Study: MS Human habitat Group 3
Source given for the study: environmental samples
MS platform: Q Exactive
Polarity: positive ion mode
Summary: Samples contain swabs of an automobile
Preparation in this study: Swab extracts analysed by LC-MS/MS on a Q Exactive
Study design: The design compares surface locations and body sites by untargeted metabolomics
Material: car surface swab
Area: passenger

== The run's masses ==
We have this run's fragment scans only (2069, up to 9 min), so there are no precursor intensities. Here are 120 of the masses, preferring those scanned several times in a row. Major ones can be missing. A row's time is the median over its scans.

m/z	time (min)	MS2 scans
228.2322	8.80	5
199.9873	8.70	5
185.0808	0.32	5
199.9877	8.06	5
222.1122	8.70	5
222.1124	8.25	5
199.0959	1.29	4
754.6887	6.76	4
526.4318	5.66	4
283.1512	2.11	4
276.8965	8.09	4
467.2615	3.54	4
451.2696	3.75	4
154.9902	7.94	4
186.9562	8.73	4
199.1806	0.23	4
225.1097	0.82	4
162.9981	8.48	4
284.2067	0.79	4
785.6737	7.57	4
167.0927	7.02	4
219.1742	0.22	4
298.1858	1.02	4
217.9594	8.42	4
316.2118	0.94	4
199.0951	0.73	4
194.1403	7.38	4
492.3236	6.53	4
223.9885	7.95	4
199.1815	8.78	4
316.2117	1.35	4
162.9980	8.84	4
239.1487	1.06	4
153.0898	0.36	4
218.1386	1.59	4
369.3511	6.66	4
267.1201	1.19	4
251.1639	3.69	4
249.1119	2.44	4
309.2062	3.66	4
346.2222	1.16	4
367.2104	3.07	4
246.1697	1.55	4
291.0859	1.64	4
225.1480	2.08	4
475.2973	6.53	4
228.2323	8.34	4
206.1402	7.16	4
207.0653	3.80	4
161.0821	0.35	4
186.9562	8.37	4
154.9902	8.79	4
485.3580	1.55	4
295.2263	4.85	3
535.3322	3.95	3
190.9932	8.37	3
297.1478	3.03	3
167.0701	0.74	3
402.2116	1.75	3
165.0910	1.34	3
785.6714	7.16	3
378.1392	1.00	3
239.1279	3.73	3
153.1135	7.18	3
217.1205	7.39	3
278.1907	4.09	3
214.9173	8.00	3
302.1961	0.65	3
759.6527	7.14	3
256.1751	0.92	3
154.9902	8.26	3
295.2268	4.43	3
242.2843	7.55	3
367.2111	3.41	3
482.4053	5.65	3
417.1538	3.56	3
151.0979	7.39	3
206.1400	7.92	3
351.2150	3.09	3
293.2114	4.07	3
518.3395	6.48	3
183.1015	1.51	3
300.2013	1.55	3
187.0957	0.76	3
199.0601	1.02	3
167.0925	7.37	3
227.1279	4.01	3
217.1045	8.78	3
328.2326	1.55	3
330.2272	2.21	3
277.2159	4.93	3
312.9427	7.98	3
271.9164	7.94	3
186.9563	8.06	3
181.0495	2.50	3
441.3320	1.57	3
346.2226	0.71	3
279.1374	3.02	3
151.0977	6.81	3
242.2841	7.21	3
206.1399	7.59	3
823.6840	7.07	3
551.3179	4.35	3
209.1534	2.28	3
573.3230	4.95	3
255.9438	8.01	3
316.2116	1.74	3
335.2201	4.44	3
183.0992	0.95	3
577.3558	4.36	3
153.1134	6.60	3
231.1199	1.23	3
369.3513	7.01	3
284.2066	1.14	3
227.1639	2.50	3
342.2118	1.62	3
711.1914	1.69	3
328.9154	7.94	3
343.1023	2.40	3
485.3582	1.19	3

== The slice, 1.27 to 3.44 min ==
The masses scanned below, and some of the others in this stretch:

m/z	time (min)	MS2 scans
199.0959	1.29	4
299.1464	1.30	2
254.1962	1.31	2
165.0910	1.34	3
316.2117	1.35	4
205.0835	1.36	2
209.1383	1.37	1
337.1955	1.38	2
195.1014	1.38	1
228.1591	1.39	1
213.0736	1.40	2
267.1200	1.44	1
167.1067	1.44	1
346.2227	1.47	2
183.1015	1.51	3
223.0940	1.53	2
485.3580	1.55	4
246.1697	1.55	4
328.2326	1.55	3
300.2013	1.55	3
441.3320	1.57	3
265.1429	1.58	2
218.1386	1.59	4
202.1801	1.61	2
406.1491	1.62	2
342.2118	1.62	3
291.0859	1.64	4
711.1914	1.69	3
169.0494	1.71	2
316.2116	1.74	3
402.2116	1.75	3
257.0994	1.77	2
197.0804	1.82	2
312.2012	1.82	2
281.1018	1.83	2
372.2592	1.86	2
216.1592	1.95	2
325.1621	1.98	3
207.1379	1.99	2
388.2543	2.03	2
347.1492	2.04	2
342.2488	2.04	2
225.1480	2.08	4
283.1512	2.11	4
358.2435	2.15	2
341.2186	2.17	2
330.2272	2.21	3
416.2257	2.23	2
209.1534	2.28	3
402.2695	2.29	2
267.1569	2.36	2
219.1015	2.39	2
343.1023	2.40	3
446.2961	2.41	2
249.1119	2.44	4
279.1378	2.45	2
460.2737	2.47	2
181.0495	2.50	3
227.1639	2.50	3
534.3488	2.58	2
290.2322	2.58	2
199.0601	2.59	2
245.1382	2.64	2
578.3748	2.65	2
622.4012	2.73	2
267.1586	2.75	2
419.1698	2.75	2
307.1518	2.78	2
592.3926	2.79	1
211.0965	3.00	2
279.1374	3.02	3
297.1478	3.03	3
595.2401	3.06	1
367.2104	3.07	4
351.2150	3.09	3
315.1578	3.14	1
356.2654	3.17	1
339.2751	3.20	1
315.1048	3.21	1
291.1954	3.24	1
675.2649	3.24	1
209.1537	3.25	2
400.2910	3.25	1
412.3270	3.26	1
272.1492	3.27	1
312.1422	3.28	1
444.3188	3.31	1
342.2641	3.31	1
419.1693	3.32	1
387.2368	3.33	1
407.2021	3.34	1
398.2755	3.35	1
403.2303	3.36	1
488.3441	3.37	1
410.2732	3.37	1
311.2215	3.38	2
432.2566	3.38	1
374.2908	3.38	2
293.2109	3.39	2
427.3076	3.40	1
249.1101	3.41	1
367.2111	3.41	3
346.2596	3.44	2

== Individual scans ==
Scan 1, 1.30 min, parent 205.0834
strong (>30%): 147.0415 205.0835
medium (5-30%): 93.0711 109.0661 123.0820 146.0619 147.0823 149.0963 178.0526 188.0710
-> C10H14NaO3+; most likely C10H14O3 as [M+Na]+. No structure assigned. Another ion of the same compound would help confirm this.
Annotated peaks: 147.0415 C7H8NaO2+ (loss of C3H6O); 205.0835 precursor

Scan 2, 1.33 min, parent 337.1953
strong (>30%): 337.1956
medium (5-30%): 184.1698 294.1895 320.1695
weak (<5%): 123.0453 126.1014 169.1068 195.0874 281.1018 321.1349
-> Precursor loses NH3 to 320.1695, HNCO to 294.1895. Candidate ion formulas, none certain: C18H29N2O2S+, score 0.14.

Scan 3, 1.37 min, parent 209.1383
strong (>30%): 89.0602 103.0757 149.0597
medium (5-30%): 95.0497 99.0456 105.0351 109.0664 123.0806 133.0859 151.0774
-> Tentatively COCCOCCOCCOCCO or a related isomer (C9H20O5, [M+H]+). This scan alone may not settle the call.
Annotated peaks: 89.0602 C4H9O2+; 95.0497 C6H7O+; 103.0757 C5H11O2+
Structure candidates for C9H20O5 [M+H]+, most likely first: 38% COCCOCCOCCOCCO; 62% not listed

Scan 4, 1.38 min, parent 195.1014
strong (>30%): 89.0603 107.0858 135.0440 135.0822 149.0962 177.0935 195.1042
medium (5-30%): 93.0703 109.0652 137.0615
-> Precursor loses CH2O2 to 149.0962. Low-mass fragments fit 149.0962 C10H13O+, 109.0652 C7H9O+, 107.0858 C8H11+, 93.0703 C7H9+, 89.0603 C4H9O2+. Commonly read as 89.0603 (polyethylene glycol unit), though other structures fit.

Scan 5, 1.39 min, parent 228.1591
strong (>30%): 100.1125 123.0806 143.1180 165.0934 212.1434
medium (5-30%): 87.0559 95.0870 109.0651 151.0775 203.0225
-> The ion is C12H22NO3+. This scan alone may not settle the call. Much of the strong signal is not assigned to this ion.

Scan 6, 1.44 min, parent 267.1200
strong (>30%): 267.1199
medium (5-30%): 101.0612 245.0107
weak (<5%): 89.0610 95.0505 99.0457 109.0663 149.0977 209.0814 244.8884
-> Best ion formula, uncertain: C12H20NaO5+.

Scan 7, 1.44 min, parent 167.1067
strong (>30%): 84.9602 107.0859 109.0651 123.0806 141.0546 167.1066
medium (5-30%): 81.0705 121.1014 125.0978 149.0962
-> C10H15O2+; most likely C10H14O2 as [M+H]+. No structure assigned.
Annotated peaks: 81.0705 C6H9+ (loss of C4H6O2); 107.0859 C8H11+ (loss of C2H4O2); 109.0651 C7H9O+ (loss of C3H6O); 121.1014 C9H13+ (loss of CH2O2); 149.0962 C10H13O+ (loss of H2O); 167.1066 precursor

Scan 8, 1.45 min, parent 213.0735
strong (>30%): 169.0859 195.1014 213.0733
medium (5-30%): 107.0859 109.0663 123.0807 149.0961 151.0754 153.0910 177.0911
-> Best ion formula, uncertain: C8H14NaO5+. Another ion of the same compound would help confirm this.

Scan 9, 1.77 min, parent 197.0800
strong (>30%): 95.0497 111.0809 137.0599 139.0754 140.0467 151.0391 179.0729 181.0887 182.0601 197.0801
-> C10H13O4+; most likely C10H12O4 as [M+H]+. No structure assigned.
Annotated peaks: 95.0497 C6H7O+; 111.0809 C7H11O+ (loss of C3H2O3); 137.0599 C8H9O2+ (loss of C2H4O2); 139.0754 C8H11O2+ (loss of C2H2O2); 140.0467 C7H8O3+•; 151.0391 C8H7O3+ (loss of C2H6O); 197.0801 precursor

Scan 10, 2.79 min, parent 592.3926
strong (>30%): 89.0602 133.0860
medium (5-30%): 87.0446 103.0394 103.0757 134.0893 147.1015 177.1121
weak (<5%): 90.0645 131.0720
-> C26H58NO13+; most likely C26H54O13 as [M+NH4]+. No structure assigned.
Annotated peaks: 87.0446 C4H7O2+; 89.0602 C4H9O2+; 103.0394 C4H7O3+; 103.0757 C5H11O2+; 147.1015 C7H15O3+; 177.1121 C8H17O4+
Structure candidates for C26H54O13 [M+NH4]+, most likely first: 43% CCOCCOCCOCCOCCOCCOCCOCCOCCOCCOCCOCCOCCO; 5% OCCOCCOCCOCCOCCOCCCCOCCOCCOCCOCCOCCOCCO; 52% not listed

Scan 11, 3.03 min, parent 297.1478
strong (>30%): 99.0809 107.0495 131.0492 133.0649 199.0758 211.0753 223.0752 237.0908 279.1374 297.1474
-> Precursor loses H2O to 279.1374. Low-mass fragments fit 107.0495 C7H7O+, 99.0809 C6H11O+. Candidate ion formulas, none certain: C11H25N2O5S+, score 0.13.

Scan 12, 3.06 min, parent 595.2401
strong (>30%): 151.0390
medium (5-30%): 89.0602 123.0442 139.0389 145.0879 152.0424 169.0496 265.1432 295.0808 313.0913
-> Best ion formula, uncertain: C29H39O13+.
Annotated peaks: 89.0602 C4H9O2+; 123.0442 C7H7O2+; 139.0389 C7H7O3+; 151.0390 C8H7O3+; 169.0496 C8H9O4+; 265.1432 C15H21O4+; 295.0808 C14H15O7+; 313.0913 C14H17O8+

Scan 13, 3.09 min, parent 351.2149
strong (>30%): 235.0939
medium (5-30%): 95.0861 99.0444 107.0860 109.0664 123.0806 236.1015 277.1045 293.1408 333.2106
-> Low-mass fragments fit 107.0860 C8H11+, 99.0444 C5H7O2+, 95.0861 C7H11+.

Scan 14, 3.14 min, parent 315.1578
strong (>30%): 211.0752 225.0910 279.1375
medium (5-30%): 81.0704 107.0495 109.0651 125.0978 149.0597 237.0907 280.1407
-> C19H23O4+; most likely C19H22O4 as [M+H]+. No structure assigned.
Annotated peaks: 81.0704 C6H9+; 107.0495 C7H7O+; 109.0651 C7H9O+; 149.0597 C9H9O2+; 211.0752 C14H11O2+; 225.0910 C15H13O2+ (loss of C4H10O2); 237.0907 C16H13O2+; 279.1375 C19H19O2+ (loss of 2 H2O)
Structure candidates for C19H22O4 [M+H]+, most likely first: 18% Oc1ccc2cc1Oc1ccc(cc1)CCC(O)CC(O)CC2; 5% Oc1ccc2cc1Oc1ccc(cc1)CCCCC(O)C(O)C2 (in silico); 77% not listed

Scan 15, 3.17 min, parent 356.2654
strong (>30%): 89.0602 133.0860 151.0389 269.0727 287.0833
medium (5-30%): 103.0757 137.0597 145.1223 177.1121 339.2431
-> [M+NH4]+ of C16H34O7; best candidate, uncertain: CCCCOCCOCCOCCOCCOCCOCCO. Class: Organooxygen compounds. This scan alone may not settle the call.
Annotated peaks: 89.0602 C4H9O2+; 103.0757 C5H11O2+; 137.0597 C8H9O2+; 145.1223 C8H17O2+; 177.1121 C8H17O4+
Structure candidates for C16H34O7 [M+NH4]+, most likely first: 57% CCCCOCCOCCOCCOCCOCCOCCO; 3% CC(C)COCCOCCOCCOCCOCCOCCO; 40% not listed

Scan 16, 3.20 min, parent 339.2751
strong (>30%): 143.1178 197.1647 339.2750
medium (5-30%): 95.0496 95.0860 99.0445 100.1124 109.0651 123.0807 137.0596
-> C18H35N4O2+; most likely C18H34N4O2 as [M+H]+. No structure assigned.
Annotated peaks: 95.0496 C6H7O+; 95.0860 C7H11+; 99.0445 C5H7O2+; 100.1124 C6H14N+; 109.0651 C7H9O+; 137.0596 C8H9O2+; 143.1178 C7H15N2O+; 197.1647 C11H21N2O+; 339.2750 precursor
Structure candidates for C18H34N4O2 [M+H]+, most likely first: 20% CC1(C)CC(N=C=O)CC(C)(CNC(=O)NCCCCCCN)C1 (in silico); 80% not listed

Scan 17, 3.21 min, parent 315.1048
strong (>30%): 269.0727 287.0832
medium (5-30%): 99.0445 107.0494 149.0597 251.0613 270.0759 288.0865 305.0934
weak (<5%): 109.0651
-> Likely metal adduct ion.

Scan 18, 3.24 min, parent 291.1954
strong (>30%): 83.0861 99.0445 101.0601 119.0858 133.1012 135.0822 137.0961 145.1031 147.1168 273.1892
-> C18H27O3+; most likely C18H26O3 as [M+H]+. No structure assigned.
Annotated peaks: 83.0861 C6H11+; 99.0445 C5H7O2+; 101.0601 C5H9O2+; 119.0858 C9H11+; 137.0961 C9H13O+; 147.1168 C11H15+

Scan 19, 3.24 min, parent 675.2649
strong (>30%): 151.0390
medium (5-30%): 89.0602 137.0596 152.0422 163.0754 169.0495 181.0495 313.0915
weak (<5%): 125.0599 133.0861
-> Tentatively COc1cc(CC(CO)C(CO)Cc2ccc(OC3OC(COC(=O)c4ccc(O)c(OC)c4)C(O)C(O)C3O)c(OC)c2)ccc1O or a related isomer (C34H42O14, [M+H]+).
Annotated peaks: 89.0602 C4H9O2+; 137.0596 C8H9O2+; 151.0390 C8H7O3+; 163.0754 C10H11O2+; 169.0495 C8H9O4+; 181.0495 C9H9O4+; 313.0915 C14H17O8+
Structure candidates for C34H42O14 [M+H]+, most likely first: 41% COc1cc(CC(CO)C(CO)Cc2ccc(OC3OC(COC(=O)c4ccc(O)c(OC)c4)C(O)C(O)C3O)c(OC)c2)ccc1O; 59% not listed

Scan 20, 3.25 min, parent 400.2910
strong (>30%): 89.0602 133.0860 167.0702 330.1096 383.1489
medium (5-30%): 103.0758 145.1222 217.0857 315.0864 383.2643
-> Tentatively CCCCOCCOCCOCCOCCOCCOCCOCCO or a related isomer (C18H38O8, [M+NH4]+).
Annotated peaks: 89.0602 C4H9O2+; 103.0758 C5H11O2+; 145.1222 C8H17O2+; 167.0702 C9H11O3+; 383.2643 C18H39O8+ (loss of NH3)
Structure candidates for C18H38O8 [M+NH4]+, most likely first: 36% CCCCOCCOCCOCCOCCOCCOCCOCCO; 64% not listed

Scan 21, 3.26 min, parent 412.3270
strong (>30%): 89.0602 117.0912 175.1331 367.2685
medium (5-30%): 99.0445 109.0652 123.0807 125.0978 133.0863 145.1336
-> Best ion formula, uncertain: C20H46NO7+.
Annotated peaks: 89.0602 C4H9O2+; 99.0445 C5H7O2+; 109.0652 C7H9O+; 117.0912 C6H13O2+; 175.1331 C9H19O3+; 367.2685 C18H39O7+ (loss of C2H7N)
Structure candidates for C20H42O7 [M+NH4]+, most likely first: 21% CCOCC(C)OCC(C)OCC(C)OCC(C)OCC(C)OCC(C)O; 9% CCOC(C)COC(C)COC(C)COC(C)COC(C)COC(C)CO; 70% not listed

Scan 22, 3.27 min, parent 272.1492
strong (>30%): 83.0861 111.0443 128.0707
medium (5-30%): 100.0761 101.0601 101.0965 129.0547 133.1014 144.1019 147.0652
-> Best ion formula, uncertain: C13H22NO5+.
Annotated peaks: 83.0861 C6H11+; 100.0761 C5H10NO+; 101.0601 C5H9O2+; 101.0965 C6H13O+; 111.0443 C6H7O2+; 128.0707 C6H10NO2+; 129.0547 C6H9O3+; 144.1019 C7H14NO2+; 147.0652 C6H11O4+

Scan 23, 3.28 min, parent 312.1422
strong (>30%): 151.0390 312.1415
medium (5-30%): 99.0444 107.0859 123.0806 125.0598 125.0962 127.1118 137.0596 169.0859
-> Low-mass fragments fit 127.1118 C8H15O+, 125.0598 C7H9O2+, 107.0859 C8H11+, 99.0444 C5H7O2+.

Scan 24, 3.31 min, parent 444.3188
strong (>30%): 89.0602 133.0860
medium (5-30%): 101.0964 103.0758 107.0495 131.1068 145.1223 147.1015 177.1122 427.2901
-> C20H46NO9+; most likely C20H42O9 as [M+NH4]+. No structure assigned. Class: Organooxygen compounds.
Annotated peaks: 89.0602 C4H9O2+; 101.0964 C6H13O+; 103.0758 C5H11O2+; 107.0495 C7H7O+; 131.1068 C7H15O2+; 145.1223 C8H17O2+; 147.1015 C7H15O3+; 177.1122 C8H17O4+; 427.2901 C20H43O9+ (loss of NH3)

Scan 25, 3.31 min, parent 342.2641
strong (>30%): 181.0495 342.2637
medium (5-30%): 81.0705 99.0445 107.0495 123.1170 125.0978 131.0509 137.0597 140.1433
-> Best ion formula, uncertain: C19H36NO4+.
Annotated peaks: 81.0705 C6H9+; 99.0445 C5H7O2+; 107.0495 C7H7O+; 123.1170 C9H15+; 137.0597 C8H9O2+; 140.1433 C9H18N+; 342.2637 precursor

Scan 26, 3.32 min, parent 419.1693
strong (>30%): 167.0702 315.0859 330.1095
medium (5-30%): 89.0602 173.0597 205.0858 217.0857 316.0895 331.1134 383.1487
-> Likely syringaresinol, COc1cc(C2OCC3C(c4cc(OC)c(O)c(OC)c4)OCC23)cc(OC)c1O or a close isomer (C22H26O8, [M+H]+).
Annotated peaks: 89.0602 C4H9O2+; 167.0702 C9H11O3+; 173.0597 C11H9O2+; 205.0858 C12H13O3+; 217.0857 C13H13O3+; 315.0859 C17H15O6+; 330.1095 C18H18O6+•; 383.1487 C22H23O6+ (loss of 2 H2O)
Structure candidates for C22H26O8 [M+H]+, most likely first: 33% syringaresinol, COc1cc(C2OCC3C(c4cc(OC)c(O)c(OC)c4)OCC23)cc(OC)c1O; 67% not listed

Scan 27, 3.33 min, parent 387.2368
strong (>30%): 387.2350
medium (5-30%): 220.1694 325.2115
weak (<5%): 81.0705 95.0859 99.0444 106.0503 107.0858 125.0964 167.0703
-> Low-mass fragments fit 107.0858 C8H11+, 106.0503 C3H8NO3+, 99.0444 C5H7O2+, 95.0859 C7H11+, 81.0705 C6H9+.

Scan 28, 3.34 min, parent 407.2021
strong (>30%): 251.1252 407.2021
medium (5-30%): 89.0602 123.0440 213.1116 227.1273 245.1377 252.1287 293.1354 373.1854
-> Low-mass fragments fit 123.0440 C7H7O2+, 89.0602 C4H9O2+.

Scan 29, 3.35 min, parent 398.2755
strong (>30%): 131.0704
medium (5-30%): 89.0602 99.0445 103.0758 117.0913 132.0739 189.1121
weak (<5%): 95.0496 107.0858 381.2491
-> Best ion formula, uncertain: C18H40NO8+.
Annotated peaks: 89.0602 C4H9O2+; 99.0445 C5H7O2+; 103.0758 C5H11O2+; 117.0913 C6H13O2+; 131.0704 C6H11O3+; 189.1121 C9H17O4+; 381.2491 C18H37O8+ (loss of NH3)

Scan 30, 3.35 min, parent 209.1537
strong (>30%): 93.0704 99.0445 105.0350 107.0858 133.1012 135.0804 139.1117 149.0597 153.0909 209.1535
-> C13H21O2+; most likely C13H20O2 as [M+H]+. No structure assigned.
Annotated peaks: 93.0704 C7H9+; 99.0445 C5H7O2+; 107.0858 C8H11+; 135.0804 C9H11O+ (loss of C4H10O); 139.1117 C9H15O+ (loss of C4H6O); 153.0909 C9H13O2+ (loss of C4H8); 209.1535 precursor

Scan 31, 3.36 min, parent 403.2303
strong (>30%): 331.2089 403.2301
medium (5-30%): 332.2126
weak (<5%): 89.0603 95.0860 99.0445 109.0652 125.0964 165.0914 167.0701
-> C18H36NaO8+; most likely C18H36O8 as [M+Na]+. No structure assigned. This scan alone may not settle the call.
Annotated peaks: 89.0603 C4H9O2+; 95.0860 C7H11+; 99.0445 C5H7O2+; 167.0701 C9H11O3+; 331.2089 C15H32NaO6+ (loss of C3H4O2); 403.2301 precursor
Structure candidates for C18H36O8 [M+Na]+, most likely first: 27% CCC(C)COCCOCCOCCOCCOCCOCCC(=O)O; 24% CCCCCOCCOCCOCCOCCOCCOCCC(=O)O; 49% not listed

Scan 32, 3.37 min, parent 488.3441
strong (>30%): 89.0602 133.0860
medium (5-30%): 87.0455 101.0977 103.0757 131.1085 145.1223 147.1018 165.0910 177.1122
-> C22H50NO10+; most likely C22H46O10 as [M+NH4]+. No structure assigned. Class: Organooxygen compounds.
Annotated peaks: 89.0602 C4H9O2+; 103.0757 C5H11O2+; 145.1223 C8H17O2+; 147.1018 C7H15O3+; 165.0910 C10H13O2+; 177.1122 C8H17O4+
Structure candidates for C22H46O10 [M+NH4]+, most likely first: 31% CCCOCCOCCOCCOCCOCCOCCOCCOCCOCCOC; 5% COCCOCCOCCOCCOCCOCCOCCOCCOCCOC(C)C; 64% not listed

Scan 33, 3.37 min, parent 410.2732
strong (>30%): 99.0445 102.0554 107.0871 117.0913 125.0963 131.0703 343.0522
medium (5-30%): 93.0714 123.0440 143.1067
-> Low-mass fragments fit 143.1067 C8H15O2+, 131.0703 C6H11O3+, 123.0440 C7H7O2+, 117.0913 C6H13O2+, 102.0554 C4H8NO2+, 99.0445 C5H7O2+.

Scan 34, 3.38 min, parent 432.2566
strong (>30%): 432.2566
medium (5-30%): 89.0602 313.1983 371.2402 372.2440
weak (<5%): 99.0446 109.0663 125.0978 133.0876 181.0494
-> Low-mass fragments fit 99.0446 C5H7O2+, 89.0602 C4H9O2+. Commonly read as 89.0602 (polyethylene glycol unit), though other structures fit.

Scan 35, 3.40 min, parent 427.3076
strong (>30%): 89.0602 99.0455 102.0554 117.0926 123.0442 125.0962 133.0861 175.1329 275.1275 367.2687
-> Low-mass fragments fit 123.0442 C7H7O2+, 102.0554 C4H8NO2+, 89.0602 C4H9O2+. Commonly read as 89.0602 (polyethylene glycol unit), though other structures fit.

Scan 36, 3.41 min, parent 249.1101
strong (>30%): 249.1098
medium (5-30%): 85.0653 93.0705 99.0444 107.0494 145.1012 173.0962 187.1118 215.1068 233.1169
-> C12H18NaO4+; most likely C12H18O4 as [M+Na]+. No structure assigned. Another ion of the same compound would help confirm this.
Annotated peaks: 85.0653 C5H9O+; 93.0705 C7H9+; 99.0444 C5H7O2+; 107.0494 C7H7O+; 145.1012 C11H13+; 173.0962 C12H13O+; 249.1098 precursor

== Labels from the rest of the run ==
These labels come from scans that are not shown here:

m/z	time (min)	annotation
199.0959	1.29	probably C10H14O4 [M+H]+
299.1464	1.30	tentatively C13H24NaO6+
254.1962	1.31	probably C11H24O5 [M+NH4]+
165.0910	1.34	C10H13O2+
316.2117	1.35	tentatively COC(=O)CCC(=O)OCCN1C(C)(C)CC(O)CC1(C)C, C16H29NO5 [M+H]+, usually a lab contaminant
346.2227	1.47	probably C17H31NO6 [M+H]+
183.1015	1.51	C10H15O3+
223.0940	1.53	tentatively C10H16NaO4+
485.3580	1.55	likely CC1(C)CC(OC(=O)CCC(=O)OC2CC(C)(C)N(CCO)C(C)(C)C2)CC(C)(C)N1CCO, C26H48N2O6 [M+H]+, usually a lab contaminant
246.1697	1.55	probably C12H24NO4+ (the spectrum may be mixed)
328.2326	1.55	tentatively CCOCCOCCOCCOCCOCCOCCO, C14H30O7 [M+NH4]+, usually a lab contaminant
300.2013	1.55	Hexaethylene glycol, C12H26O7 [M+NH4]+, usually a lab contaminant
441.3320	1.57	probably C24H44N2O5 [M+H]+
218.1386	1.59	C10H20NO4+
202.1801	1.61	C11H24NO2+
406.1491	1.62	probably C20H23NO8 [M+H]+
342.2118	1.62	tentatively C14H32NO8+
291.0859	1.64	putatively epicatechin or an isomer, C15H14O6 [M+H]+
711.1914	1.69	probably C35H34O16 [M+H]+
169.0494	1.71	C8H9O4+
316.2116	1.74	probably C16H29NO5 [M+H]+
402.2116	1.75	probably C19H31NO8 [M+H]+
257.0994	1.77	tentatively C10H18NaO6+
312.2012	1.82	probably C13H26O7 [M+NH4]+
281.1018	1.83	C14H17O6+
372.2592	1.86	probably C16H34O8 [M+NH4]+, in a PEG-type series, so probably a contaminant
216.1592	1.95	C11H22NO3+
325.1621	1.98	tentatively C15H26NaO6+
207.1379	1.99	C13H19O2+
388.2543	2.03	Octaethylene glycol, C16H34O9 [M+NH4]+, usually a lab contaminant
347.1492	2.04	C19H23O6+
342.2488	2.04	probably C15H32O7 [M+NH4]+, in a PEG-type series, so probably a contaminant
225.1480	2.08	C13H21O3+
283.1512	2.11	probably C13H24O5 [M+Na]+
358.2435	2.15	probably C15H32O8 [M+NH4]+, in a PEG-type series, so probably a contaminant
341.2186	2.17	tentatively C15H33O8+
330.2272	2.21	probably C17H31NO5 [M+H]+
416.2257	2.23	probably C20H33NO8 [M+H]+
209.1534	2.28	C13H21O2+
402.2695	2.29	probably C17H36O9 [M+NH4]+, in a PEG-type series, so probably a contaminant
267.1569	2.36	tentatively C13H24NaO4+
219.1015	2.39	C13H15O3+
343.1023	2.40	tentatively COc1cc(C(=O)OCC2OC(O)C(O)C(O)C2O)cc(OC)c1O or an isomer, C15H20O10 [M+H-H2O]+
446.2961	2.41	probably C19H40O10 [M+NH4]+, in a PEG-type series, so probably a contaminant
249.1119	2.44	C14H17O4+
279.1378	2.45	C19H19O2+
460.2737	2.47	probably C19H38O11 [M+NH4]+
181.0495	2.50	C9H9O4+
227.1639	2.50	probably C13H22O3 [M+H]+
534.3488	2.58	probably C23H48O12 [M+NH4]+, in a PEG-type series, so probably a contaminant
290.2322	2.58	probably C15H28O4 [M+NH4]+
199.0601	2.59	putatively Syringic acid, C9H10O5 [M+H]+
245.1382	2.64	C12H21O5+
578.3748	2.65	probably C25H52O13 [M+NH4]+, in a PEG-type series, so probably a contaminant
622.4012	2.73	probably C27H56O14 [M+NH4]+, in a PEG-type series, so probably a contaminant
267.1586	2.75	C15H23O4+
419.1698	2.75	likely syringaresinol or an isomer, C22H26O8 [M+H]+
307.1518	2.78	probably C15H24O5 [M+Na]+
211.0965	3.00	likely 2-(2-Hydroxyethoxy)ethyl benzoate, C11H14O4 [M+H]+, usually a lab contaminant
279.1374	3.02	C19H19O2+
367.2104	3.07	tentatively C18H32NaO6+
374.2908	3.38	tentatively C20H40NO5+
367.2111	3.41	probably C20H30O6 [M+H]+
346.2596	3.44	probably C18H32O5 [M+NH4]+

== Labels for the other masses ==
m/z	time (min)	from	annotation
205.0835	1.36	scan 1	probably C10H14O3 [M+Na]+
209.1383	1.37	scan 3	tentatively COCCOCCOCCOCCO or an isomer, C9H20O5 [M+H]+, usually a lab contaminant
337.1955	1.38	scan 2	no label
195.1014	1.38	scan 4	no label
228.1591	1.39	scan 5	probably C12H22NO3+ (the spectrum may be mixed)
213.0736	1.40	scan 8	tentatively C8H14NaO5+
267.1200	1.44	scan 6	tentatively C12H20NaO5+
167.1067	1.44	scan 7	probably C10H14O2 [M+H]+
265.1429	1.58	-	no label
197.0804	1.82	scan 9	probably C10H12O4 [M+H]+
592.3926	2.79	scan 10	probably C26H54O13 [M+NH4]+
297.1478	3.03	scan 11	no label
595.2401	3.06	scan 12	tentatively C29H39O13+
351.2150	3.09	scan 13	no label
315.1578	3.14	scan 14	probably C19H22O4 [M+H]+
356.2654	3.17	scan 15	tentatively CCCCOCCOCCOCCOCCOCCOCCO, C16H34O7 [M+NH4]+, usually a lab contaminant
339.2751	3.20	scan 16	probably C18H34N4O2 [M+H]+
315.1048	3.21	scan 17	probably a metal adduct ion
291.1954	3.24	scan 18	probably C18H26O3 [M+H]+
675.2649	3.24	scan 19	tentatively COc1cc(CC(CO)C(CO)Cc2ccc(OC3OC(COC(=O)c4ccc(O)c(OC)c4)C(O)C(O)C3O)c(OC)c2)ccc1O or an isomer, C34H42O14 [M+H]+
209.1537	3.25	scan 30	probably C13H20O2 [M+H]+
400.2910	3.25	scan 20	tentatively CCCCOCCOCCOCCOCCOCCOCCOCCO or an isomer, C18H38O8 [M+NH4]+, usually a lab contaminant
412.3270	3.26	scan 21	tentatively C20H46NO7+
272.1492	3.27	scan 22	tentatively C13H22NO5+
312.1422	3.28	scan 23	no label
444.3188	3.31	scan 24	probably C20H42O9 [M+NH4]+, in a PEG-type series, so probably a contaminant
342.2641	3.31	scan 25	tentatively C19H36NO4+
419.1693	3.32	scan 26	likely syringaresinol or an isomer, C22H26O8 [M+H]+
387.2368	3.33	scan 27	no label
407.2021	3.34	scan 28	no label
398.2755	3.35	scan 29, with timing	probably [M+NH4]+ of the molecule that gives 403.2303 (C18H36O8)
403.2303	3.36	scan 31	probably C18H36O8 [M+Na]+
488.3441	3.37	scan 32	probably C22H46O10 [M+NH4]+, in a PEG-type series, so probably a contaminant
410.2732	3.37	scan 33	no label
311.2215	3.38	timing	probably [M+H-H2O]+ of the molecule that gives 346.2596 (C18H32O5)
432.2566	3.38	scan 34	no label
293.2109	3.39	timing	probably [M+H-2H2O]+ of the molecule that gives 346.2596 (C18H32O5)
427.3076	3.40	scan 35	no label
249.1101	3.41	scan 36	probably C12H18O4 [M+Na]+

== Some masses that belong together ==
- At 3.36 min, 2 masses probably come from one molecule, C18H36O8: 403.2303 [M+Na]+ and 398.2755 [M+NH4]+.
- At 3.44 min, 3 masses probably come from one molecule, C18H32O5: 346.2596 [M+NH4]+, 311.2215 [M+H-H2O]+ and 293.2109 [M+H-2H2O]+.